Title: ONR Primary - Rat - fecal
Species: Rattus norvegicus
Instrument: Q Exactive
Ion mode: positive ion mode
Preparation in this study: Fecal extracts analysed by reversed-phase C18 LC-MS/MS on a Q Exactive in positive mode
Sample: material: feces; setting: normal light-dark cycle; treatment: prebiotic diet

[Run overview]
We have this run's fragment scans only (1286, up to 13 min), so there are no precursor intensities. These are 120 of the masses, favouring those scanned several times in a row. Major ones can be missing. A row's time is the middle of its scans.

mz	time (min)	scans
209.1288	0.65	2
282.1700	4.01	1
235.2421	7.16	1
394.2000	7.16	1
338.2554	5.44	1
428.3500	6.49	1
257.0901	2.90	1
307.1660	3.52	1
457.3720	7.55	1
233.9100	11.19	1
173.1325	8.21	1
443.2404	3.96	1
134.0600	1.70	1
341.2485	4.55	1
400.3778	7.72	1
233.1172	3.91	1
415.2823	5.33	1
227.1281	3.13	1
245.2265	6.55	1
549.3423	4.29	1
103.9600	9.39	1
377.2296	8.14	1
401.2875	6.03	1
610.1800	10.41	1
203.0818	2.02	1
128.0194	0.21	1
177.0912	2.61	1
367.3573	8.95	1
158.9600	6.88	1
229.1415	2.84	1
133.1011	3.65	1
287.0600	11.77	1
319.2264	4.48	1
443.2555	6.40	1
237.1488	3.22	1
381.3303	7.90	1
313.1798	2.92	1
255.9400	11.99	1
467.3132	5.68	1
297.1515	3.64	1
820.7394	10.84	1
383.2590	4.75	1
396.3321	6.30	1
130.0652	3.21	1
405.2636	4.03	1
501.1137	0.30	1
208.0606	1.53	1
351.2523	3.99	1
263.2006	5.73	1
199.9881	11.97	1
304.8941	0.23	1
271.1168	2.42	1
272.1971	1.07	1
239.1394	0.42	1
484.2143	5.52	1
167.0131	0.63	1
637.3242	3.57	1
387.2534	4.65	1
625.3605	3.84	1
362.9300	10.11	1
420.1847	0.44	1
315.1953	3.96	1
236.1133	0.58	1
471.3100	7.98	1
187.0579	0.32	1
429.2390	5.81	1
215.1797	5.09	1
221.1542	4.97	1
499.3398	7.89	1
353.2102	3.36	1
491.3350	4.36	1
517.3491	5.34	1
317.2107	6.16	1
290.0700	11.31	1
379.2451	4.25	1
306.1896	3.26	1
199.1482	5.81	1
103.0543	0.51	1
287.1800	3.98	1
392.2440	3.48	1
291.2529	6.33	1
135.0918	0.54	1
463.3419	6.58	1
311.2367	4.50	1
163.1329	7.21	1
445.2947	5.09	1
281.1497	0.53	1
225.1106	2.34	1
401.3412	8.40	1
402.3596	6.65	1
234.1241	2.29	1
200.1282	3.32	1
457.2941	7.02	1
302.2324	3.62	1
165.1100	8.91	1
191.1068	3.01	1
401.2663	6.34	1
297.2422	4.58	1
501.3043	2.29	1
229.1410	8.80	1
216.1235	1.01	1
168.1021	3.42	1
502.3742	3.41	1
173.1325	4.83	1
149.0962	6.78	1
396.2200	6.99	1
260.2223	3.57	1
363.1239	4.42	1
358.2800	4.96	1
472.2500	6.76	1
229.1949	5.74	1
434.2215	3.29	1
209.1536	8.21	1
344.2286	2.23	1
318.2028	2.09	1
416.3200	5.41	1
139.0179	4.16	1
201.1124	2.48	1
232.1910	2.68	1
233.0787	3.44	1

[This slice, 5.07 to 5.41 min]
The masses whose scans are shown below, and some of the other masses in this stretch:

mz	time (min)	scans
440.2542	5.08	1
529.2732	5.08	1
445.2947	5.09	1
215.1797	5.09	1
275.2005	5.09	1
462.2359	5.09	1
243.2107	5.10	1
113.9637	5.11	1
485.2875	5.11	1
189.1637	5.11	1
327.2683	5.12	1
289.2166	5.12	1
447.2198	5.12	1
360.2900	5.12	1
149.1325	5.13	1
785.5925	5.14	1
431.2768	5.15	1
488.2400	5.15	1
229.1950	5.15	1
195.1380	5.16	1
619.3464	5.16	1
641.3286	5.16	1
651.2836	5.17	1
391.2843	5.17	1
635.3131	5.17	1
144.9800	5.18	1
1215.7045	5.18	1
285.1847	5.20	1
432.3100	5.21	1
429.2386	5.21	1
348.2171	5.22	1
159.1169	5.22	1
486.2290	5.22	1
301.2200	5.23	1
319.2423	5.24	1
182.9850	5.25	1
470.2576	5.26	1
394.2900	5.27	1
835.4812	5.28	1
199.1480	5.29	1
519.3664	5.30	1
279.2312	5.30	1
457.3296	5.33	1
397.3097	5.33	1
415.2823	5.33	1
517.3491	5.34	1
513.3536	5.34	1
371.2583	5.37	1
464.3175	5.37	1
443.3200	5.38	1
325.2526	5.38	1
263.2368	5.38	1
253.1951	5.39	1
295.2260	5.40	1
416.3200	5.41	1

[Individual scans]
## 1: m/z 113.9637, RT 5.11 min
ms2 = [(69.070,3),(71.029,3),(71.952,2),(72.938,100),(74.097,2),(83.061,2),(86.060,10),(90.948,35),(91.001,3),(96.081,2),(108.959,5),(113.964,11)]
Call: Reads as iron adduct ion (FeC2H4NO+).

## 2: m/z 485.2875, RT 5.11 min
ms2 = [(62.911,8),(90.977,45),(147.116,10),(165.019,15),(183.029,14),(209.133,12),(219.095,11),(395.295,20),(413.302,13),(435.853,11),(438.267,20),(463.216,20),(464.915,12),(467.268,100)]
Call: The ion is C27H42NaO6+. This scan alone may not settle the call.

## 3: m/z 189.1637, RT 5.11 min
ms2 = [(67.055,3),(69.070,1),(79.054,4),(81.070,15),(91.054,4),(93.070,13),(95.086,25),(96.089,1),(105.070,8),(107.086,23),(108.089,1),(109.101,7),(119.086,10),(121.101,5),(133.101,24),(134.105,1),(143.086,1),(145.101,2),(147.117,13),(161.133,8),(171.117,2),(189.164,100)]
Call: The ion is C14H21+.
Fragment ions: 67.055: C5H7+ loss of C9H14; 69.070: C5H9+ loss of C9H12; 79.054: C6H7+ loss of C8H14; 81.070: C6H9+ loss of C8H12; 91.054: C7H7+ loss of C7H14; 93.070: C7H9+ loss of C7H12; 95.086: C7H11+ loss of C7H10; 105.070: C8H9+ loss of C6H12; 107.086: C8H11+ loss of C6H10; 109.101: C8H13+ loss of C6H8; 119.086: C9H11+ loss of C5H10; 121.101: C9H13+ loss of C5H8; 133.101: C10H13+ loss of C4H8; 145.101: C11H13+ loss of C3H8; 147.117: C11H15+ loss of C3H6; 161.133: C12H17+ loss of C2H4; 189.164: C14H21+ precursor

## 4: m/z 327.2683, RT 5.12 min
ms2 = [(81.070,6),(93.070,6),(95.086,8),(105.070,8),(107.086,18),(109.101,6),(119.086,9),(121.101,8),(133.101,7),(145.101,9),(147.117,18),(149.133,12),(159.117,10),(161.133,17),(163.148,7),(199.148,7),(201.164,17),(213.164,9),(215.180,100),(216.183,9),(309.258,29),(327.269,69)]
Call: The ion is C23H35O+. Likely class: Steroids and steroid derivatives.
Fragment ions: 81.070: C6H9+; 93.070: C7H9+; 95.086: C7H11+; 105.070: C8H9+; 107.086: C8H11+; 109.101: C8H13+; 119.086: C9H11+; 121.101: C9H13+; 133.101: C10H13+ loss of C13H22O; 145.101: C11H13+ loss of C12H22O; 147.117: C11H15+ loss of C12H20O; 149.133: C11H17+ loss of C12H18O; 159.117: C12H15+ loss of C11H20O; 161.133: C12H17+ loss of C11H18O; 163.148: C12H19+ loss of C11H16O; 199.148: C15H19+ loss of C8H16O; 201.164: C15H21+ loss of C8H14O; 213.164: C16H21+ loss of C7H14O; 215.180: C16H23+ loss of C7H12O; 309.258: C23H33+ loss of H2O; 327.269: C23H35O+ precursor

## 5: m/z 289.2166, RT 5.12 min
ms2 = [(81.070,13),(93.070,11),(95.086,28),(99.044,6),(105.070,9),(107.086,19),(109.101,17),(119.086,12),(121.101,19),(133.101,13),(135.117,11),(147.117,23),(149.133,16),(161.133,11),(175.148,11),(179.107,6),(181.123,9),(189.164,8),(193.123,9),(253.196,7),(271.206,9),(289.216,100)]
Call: The ion is C19H29O2+.
Fragment ions: 81.070: C6H9+; 93.070: C7H9+ loss of C12H20O2; 95.086: C7H11+ loss of C12H18O2; 99.044: C5H7O2+ loss of C14H22; 105.070: C8H9+ loss of C11H20O2; 107.086: C8H11+ loss of C11H18O2; 109.101: C8H13+ loss of C11H16O2; 119.086: C9H11+ loss of C10H18O2; 121.101: C9H13+ loss of C10H16O2; 133.101: C10H13+ loss of C9H16O2; 135.117: C10H15+ loss of C9H14O2; 147.117: C11H15+ loss of C8H14O2; 149.133: C11H17+ loss of C8H12O2; 161.133: C12H17+ loss of C7H12O2; 175.148: C13H19+ loss of C6H10O2; 179.107: C11H15O2+ loss of C8H14; 181.123: C11H17O2+ loss of C8H12; 189.164: C14H21+ loss of C5H8O2; 193.123: C12H17O2+ loss of C7H12; 253.196: C19H25+ loss of 2 H2O; 271.206: C19H27O+ loss of H2O; 289.216: C19H29O2+ precursor

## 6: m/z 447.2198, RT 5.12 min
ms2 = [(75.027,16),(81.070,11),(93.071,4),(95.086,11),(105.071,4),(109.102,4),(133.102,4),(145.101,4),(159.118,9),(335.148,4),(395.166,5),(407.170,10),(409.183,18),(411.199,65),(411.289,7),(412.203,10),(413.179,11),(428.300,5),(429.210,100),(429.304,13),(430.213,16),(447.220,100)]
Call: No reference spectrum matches. Candidate ion formulas, none certain: C25H35O5S+ 0.40; C26H28FN4O2+ 0.31. Losses from the precursor: H2O to 429.210, 2 H2O to 411.199. Small ions: 95.086 C7H11+, 81.070 C6H9+.

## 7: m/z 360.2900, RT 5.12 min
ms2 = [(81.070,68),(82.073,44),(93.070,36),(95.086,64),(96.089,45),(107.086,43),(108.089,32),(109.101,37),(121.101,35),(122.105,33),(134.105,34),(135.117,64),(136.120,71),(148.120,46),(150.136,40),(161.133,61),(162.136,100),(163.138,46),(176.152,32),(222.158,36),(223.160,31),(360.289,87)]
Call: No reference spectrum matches. Formula: undetermined. Small ions: 161.133 C12H17+, 135.117 C10H15+, 121.101 C9H13+, 109.101 C8H13+, 107.086 C8H11+, 95.086 C7H11+, 93.070 C7H9+, 81.070 C6H9+.

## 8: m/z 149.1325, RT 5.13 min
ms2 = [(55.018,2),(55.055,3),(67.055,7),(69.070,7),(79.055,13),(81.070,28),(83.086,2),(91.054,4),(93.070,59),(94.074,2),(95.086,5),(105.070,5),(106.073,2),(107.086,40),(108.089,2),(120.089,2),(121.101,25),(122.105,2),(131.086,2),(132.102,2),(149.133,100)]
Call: The ion is C11H17+. May be an in-source fragment.
Fragment ions: 55.055: C4H7+ loss of C7H10; 67.055: C5H7+ loss of C6H10; 69.070: C5H9+ loss of C6H8; 79.055: C6H7+ loss of C5H10; 81.070: C6H9+ loss of C5H8; 91.054: C7H7+ loss of C4H10; 93.070: C7H9+ loss of C4H8; 95.086: C7H11+ loss of C4H6; 105.070: C8H9+ loss of C3H8; 107.086: C8H11+ loss of C3H6; 121.101: C9H13+ loss of C2H4; 149.133: C11H17+ precursor

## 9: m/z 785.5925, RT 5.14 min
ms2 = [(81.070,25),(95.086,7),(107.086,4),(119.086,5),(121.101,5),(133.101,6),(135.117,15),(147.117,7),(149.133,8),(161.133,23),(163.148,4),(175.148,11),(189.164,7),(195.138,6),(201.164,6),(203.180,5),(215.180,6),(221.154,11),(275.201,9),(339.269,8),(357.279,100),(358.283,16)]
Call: The ion is C48H81O8+. Likely class: Steroids and steroid derivatives.
Fragment ions: 81.070: C6H9+; 95.086: C7H11+; 107.086: C8H11+; 119.086: C9H11+; 121.101: C9H13+; 133.101: C10H13+; 135.117: C10H15+; 147.117: C11H15+; 149.133: C11H17+; 161.133: C12H17+; 163.148: C12H19+; 175.148: C13H19+; 189.164: C14H21+; 195.138: C12H19O2+; 201.164: C15H21+; 203.180: C15H23+; 215.180: C16H23+; 221.154: C14H21O2+; 275.201: C18H27O2+; 339.269: C24H35O+; 357.279: C24H37O2+

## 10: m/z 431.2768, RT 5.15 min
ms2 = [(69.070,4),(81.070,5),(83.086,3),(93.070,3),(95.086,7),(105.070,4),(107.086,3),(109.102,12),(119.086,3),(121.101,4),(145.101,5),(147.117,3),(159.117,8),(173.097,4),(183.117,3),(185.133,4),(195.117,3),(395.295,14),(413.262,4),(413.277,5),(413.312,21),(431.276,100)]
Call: The ion is C24H40NaO5+.
Fragment ions: 69.070: C5H9+; 81.070: C6H9+; 83.086: C6H11+; 93.070: C7H9+; 95.086: C7H11+; 105.070: C8H9+; 107.086: C8H11+; 109.102: C8H13+; 119.086: C9H11+; 121.101: C9H13+; 145.101: C11H13+; 147.117: C11H15+; 159.117: C12H15+; 173.097: C12H13O+; 183.117: C14H15+; 185.133: C14H17+; 195.117: C15H15+; 431.276: C24H40NaO5+ precursor

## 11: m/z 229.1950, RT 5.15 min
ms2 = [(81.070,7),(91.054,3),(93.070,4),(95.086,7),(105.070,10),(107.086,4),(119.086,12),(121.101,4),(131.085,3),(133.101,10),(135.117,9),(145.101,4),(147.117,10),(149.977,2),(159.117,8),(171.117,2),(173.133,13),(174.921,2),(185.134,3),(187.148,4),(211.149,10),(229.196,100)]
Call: The ion is C17H25+.
Fragment ions: 81.070: C6H9+ loss of C11H16; 91.054: C7H7+ loss of C10H18; 93.070: C7H9+ loss of C10H16; 95.086: C7H11+ loss of C10H14; 105.070: C8H9+ loss of C9H16; 107.086: C8H11+ loss of C9H14; 119.086: C9H11+ loss of C8H14; 121.101: C9H13+ loss of C8H12; 131.085: C10H11+ loss of C7H14; 133.101: C10H13+ loss of C7H12; 135.117: C10H15+ loss of C7H10; 145.101: C11H13+ loss of C6H12; 147.117: C11H15+ loss of C6H10; 159.117: C12H15+ loss of C5H10; 171.117: C13H15+ loss of C4H10; 173.133: C13H17+ loss of C4H8; 187.148: C14H19+ loss of C3H6; 229.196: C17H25+ precursor

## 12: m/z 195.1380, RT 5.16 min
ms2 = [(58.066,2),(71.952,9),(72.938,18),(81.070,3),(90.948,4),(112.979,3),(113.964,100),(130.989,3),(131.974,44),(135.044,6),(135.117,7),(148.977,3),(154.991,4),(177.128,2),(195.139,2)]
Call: C12H19O2+; most likely C12H18O2 as [M+H]+. No structure assigned. Some main peaks are unassigned, so the spectrum may be mixed.

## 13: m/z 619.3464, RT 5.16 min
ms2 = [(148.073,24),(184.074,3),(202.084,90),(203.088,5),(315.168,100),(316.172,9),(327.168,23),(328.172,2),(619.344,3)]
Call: [M+Na]+ of C33H48N4O6, probably Stercobilinogen, CCC1C(=O)NC(Cc2[nH]c(Cc3[nH]c(CC4NC(=O)C(C)C4CC)c(C)c3CCC(=O)O)c(CCC(=O)O)c2C)C1C.
Structure candidates for C33H48N4O6 [M+Na]+, most likely first: Stercobilinogen, CCC1C(=O)NC(Cc2[nH]c(Cc3[nH]c(CC4NC(=O)C(C)C4CC)c(C)c3CCC(=O)O)c(CCC(=O)O)c2C)C1C (0.77); other (0.23)
Fragment ions: 148.073: C7H11NNaO+; 202.084: C10H13NNaO2+; 619.344: C33H48N4NaO6+ precursor

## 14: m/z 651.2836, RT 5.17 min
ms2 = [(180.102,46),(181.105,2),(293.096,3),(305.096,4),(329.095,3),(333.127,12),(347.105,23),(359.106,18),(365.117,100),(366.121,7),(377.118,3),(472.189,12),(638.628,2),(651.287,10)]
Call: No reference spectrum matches. Candidate ion formulas, none certain: C40H40N2NaO5+ 0.27.

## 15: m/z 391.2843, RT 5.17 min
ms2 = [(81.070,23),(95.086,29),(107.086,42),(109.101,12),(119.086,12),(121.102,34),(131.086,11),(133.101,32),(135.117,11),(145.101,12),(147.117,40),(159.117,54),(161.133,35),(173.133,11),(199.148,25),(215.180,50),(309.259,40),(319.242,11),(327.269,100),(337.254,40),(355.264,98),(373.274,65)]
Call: Formula C24H38O4, ion [M+H]+. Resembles 12-Ketolithocholic acid (CC(CCC(=O)O)C1CCC2C3CCC4CC(O)CCC4(C)C3CC(=O)C12C) but not peak for peak; possibly an isomer. Compound class: Lipids and lipid-like molecules / Steroids and steroid derivatives.
Fragment ions: 95.086: C7H11+; 107.086: C8H11+; 109.101: C8H13+; 119.086: C9H11+; 121.102: C9H13+; 131.086: C10H11+; 133.101: C10H13+; 135.117: C10H15+; 145.101: C11H13+; 147.117: C11H15+; 159.117: C12H15+; 161.133: C12H17+; 173.133: C13H17+; 199.148: C15H19+ loss of C9H20O4; 215.180: C16H23+ loss of C8H16O4; 309.259: C23H33+; 319.242: C24H31+; 327.269: C23H35O+ loss of CH2O2 + H2O; 337.254: C24H33O+ loss of 3 H2O; 355.264: C24H35O2+ loss of 2 H2O; 373.274: C24H37O3+ loss of H2O

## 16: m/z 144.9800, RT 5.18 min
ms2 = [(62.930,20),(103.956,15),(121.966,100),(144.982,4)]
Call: Likely inorganic or metal-containing ion. This scan alone may not settle the call.

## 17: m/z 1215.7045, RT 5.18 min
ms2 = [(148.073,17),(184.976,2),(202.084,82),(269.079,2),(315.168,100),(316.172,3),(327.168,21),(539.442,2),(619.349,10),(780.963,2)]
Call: Elutes with scan 13, and together they fit one molecule, C33H48N4O6, as [M+Na]+ there and [2M+Na]+ here. So this ion is probably C66H96N8NaO12+.
Fragment ions: 148.073: C7H11NNaO+

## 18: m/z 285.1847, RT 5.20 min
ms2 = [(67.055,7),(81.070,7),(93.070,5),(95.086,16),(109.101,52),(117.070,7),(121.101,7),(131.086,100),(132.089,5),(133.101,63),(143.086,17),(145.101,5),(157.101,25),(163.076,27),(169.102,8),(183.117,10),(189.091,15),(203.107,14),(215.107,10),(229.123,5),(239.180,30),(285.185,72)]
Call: The ion is C19H25O2+.
Fragment ions: 67.055: C5H7+; 81.070: C6H9+; 93.070: C7H9+ loss of C12H16O2; 95.086: C7H11+ loss of C12H14O2; 109.101: C8H13+ loss of C11H12O2; 117.070: C9H9+ loss of C10H16O2; 121.101: C9H13+ loss of C10H12O2; 131.086: C10H11+ loss of C9H14O2; 133.101: C10H13+ loss of C9H12O2; 143.086: C11H11+ loss of C8H14O2; 145.101: C11H13+ loss of C8H12O2; 157.101: C12H13+ loss of C7H12O2; 163.076: C10H11O2+ loss of C9H14; 169.102: C13H13+ loss of C6H12O2; 183.117: C14H15+ loss of C5H10O2; 189.091: C12H13O2+ loss of C7H12; 203.107: C13H15O2+ loss of C6H10; 215.107: C14H15O2+ loss of C5H10; 229.123: C15H17O2+ loss of C4H8; 239.180: C18H23+ loss of CH2O2; 285.185: C19H25O2+ precursor

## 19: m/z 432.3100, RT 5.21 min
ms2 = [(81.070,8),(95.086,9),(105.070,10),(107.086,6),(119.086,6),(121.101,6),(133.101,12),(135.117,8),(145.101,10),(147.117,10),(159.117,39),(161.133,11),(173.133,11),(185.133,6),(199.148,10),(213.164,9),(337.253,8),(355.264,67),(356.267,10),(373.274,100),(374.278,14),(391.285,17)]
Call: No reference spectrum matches. Candidate ion formulas, none certain: C26H42NO4+ 0.60. Assuming C26H42NO4+: assigned product ions: 391.285 C24H39O4+, 373.274 C24H37O3+, 355.264 C24H35O2+, 337.253 C24H33O+, 213.164 C16H21+, 199.148 C15H19+, 185.133 C14H17+, 173.133 C13H17+, 161.133 C12H17+, 159.117 C12H15+, 147.117 C11H15+, 145.101 C11H13+, 135.117 C10H15+, 133.101 C10H13+, 121.101 C9H13+, 119.086 C9H11+, 107.086 C8H11+, 105.070 C8H9+, 95.086 C7H11+, 81.070 C6H9+.

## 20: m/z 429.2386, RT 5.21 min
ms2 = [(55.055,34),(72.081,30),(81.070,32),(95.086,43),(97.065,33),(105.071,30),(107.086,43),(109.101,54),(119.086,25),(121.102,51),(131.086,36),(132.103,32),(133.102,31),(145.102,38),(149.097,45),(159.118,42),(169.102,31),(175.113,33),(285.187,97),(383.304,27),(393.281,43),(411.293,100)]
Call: Comes out with scan 15, and together they fit one molecule, C24H38O4, as [M+H]+ there and [M+K]+ here. From this scan alone: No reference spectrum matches. Formula: undetermined. Small ions: 159.118 C12H15+, 149.097 C10H13O+, 145.102 C11H13+, 133.102 C10H13+, 132.103 C6H14NO2+, 131.086 C10H11+, 121.102 C9H13+, 119.086 C9H11+, 109.101 C8H13+, 107.086 C8H11+, 97.065 C6H9O+, 95.086 C7H11+, 81.070 C6H9+, 72.081 C4H10N+, 55.055 C4H7+.

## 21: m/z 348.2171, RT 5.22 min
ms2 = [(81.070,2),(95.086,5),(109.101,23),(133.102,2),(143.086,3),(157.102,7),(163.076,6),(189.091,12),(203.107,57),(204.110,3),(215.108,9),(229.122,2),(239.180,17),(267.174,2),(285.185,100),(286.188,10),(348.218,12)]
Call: C20H30NO4+; most likely C20H26O4 as [M+NH4]+. No structure assigned. Likely class: Prenol lipids.
Structure candidates for C20H26O4 [M+NH4]+, most likely first: CC(C(=O)O)c1ccc2c(c1)CCC1C(C)(C(=O)O)CCCC21C (0.36); other (0.64)
Fragment ions: 95.086: C7H11+; 109.101: C8H13+; 157.102: C12H13+ loss of C8H17NO4; 163.076: C10H11O2+ loss of C10H19NO2; 189.091: C12H13O2+ loss of C8H17NO2; 203.107: C13H15O2+ loss of C7H15NO2; 215.108: C14H15O2+ loss of C6H15NO2; 239.180: C18H23+ loss of C2H7NO4; 285.185: C19H25O2+ loss of CH5NO2; 348.218: C20H30NO4+ precursor

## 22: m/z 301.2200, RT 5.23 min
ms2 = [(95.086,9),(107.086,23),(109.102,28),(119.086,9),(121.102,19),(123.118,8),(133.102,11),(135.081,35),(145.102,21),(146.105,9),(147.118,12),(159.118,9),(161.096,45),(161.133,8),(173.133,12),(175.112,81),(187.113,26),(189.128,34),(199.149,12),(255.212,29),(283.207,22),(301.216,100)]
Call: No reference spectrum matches. Formula: undetermined. Small ions: 123.118 C9H15+, 109.102 C8H13+, 95.086 C7H11+.

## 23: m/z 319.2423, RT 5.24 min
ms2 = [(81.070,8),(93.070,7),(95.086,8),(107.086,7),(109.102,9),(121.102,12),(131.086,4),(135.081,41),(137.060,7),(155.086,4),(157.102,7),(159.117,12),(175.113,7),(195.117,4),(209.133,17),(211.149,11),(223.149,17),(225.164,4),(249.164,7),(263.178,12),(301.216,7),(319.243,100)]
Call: Best ion formula, uncertain: C24H31+. This scan alone may not settle the call.
Fragment ions: 81.070: C6H9+; 93.070: C7H9+; 95.086: C7H11+; 107.086: C8H11+; 109.102: C8H13+; 121.102: C9H13+ loss of C15H18; 131.086: C10H11+ loss of C14H20; 155.086: C12H11+ loss of C12H20; 157.102: C12H13+ loss of C12H18; 159.117: C12H15+ loss of C12H16; 195.117: C15H15+ loss of C9H16; 209.133: C16H17+ loss of C8H14; 211.149: C16H19+ loss of C8H12; 223.149: C17H19+ loss of C7H12; 225.164: C17H21+ loss of C7H10; 249.164: C19H21+ loss of C5H10; 319.243: C24H31+ precursor

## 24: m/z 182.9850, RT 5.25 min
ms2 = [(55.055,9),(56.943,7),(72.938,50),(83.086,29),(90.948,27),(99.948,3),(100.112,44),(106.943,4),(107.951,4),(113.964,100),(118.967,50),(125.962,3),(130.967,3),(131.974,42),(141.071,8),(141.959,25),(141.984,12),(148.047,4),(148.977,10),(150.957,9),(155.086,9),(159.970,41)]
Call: Likely inorganic or metal-containing ion.

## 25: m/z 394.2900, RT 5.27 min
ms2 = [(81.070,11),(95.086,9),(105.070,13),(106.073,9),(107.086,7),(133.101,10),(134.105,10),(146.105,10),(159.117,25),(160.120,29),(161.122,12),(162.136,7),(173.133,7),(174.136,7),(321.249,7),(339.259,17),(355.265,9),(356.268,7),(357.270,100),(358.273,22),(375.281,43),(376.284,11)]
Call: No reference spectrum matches. Formula: undetermined. Small ions: 173.133 C13H17+, 159.117 C12H15+, 133.101 C10H13+, 107.086 C8H11+, 105.070 C8H9+, 95.086 C7H11+, 81.070 C6H9+.

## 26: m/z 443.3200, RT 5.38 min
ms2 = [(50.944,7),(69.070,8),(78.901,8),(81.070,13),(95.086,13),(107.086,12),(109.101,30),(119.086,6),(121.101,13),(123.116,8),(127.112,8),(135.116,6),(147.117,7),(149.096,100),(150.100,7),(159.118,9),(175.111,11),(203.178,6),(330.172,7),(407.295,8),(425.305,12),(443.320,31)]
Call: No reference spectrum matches. Formula: undetermined. Small ions: 149.096 C10H13O+, 147.117 C11H15+, 127.112 C8H15O+, 123.116 C9H15+, 121.101 C9H13+, 119.086 C9H11+, 109.101 C8H13+, 107.086 C8H11+, 95.086 C7H11+, 81.070 C6H9+, 69.070 C5H9+.

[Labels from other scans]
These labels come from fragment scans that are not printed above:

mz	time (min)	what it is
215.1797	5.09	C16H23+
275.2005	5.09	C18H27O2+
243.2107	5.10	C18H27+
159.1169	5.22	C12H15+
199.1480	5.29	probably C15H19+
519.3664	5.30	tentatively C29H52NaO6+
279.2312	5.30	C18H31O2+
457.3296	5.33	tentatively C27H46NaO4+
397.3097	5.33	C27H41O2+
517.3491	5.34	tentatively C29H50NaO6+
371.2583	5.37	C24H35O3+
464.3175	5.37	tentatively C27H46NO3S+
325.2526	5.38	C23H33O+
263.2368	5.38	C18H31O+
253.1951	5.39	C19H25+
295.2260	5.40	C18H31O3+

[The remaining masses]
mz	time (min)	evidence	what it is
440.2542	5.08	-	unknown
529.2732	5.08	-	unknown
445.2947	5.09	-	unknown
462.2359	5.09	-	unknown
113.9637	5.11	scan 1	probably an iron adduct ion
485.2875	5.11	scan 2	probably C27H42NaO6+
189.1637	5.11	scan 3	C14H21+
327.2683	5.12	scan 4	C23H35O+
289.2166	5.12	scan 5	C19H29O2+
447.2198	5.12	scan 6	unknown
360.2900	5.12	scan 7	unknown
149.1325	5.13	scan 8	C11H17+
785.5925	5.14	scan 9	C48H81O8+
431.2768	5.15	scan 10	C24H40NaO5+
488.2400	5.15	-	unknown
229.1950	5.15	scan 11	C17H25+
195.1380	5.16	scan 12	probably C12H18O2 [M+H]+ (the spectrum may be mixed)
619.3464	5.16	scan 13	likely Stercobilinogen, C33H48N4O6 [M+Na]+
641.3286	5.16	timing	probably [M+2Na-H]+ of the molecule that gives 619.3464 (likely Stercobilinogen)
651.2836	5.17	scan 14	unknown
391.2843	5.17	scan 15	tentatively 12-Ketolithocholic acid or an isomer, C24H38O4 [M+H]+
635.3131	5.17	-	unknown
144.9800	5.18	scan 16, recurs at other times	probably an inorganic or metal-containing ion (perhaps background, or a peak's tail)
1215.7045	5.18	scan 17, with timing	probably [2M+Na]+ of the molecule that gives 619.3464 (likely Stercobilinogen)
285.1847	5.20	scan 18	C19H25O2+
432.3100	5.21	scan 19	unknown
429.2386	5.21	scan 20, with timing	probably [M+K]+ of the molecule that gives 391.2843 (tentatively 12-Ketolithocholic acid or an isomer)
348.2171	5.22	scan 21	probably C20H26O4 [M+NH4]+
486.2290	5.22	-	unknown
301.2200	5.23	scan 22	unknown
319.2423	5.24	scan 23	tentatively C24H31+
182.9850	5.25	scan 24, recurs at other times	probably an inorganic or metal-containing ion (perhaps background, or a peak's tail)
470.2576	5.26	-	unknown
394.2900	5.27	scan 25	unknown
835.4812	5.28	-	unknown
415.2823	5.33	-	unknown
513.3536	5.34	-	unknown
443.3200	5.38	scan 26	unknown
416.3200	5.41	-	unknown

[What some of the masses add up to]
- At 5.16 min, 3 masses probably come from one molecule, likely Stercobilinogen (C33H48N4O6): 619.3464 [M+Na]+, 641.3286 [M+2Na-H]+ and 1215.7045 [2M+Na]+.
- At 5.17 min, 2 masses probably come from one molecule, tentatively 12-Ketolithocholic acid or an isomer (C24H38O4): 391.2843 [M+H]+ and 429.2386 [M+K]+.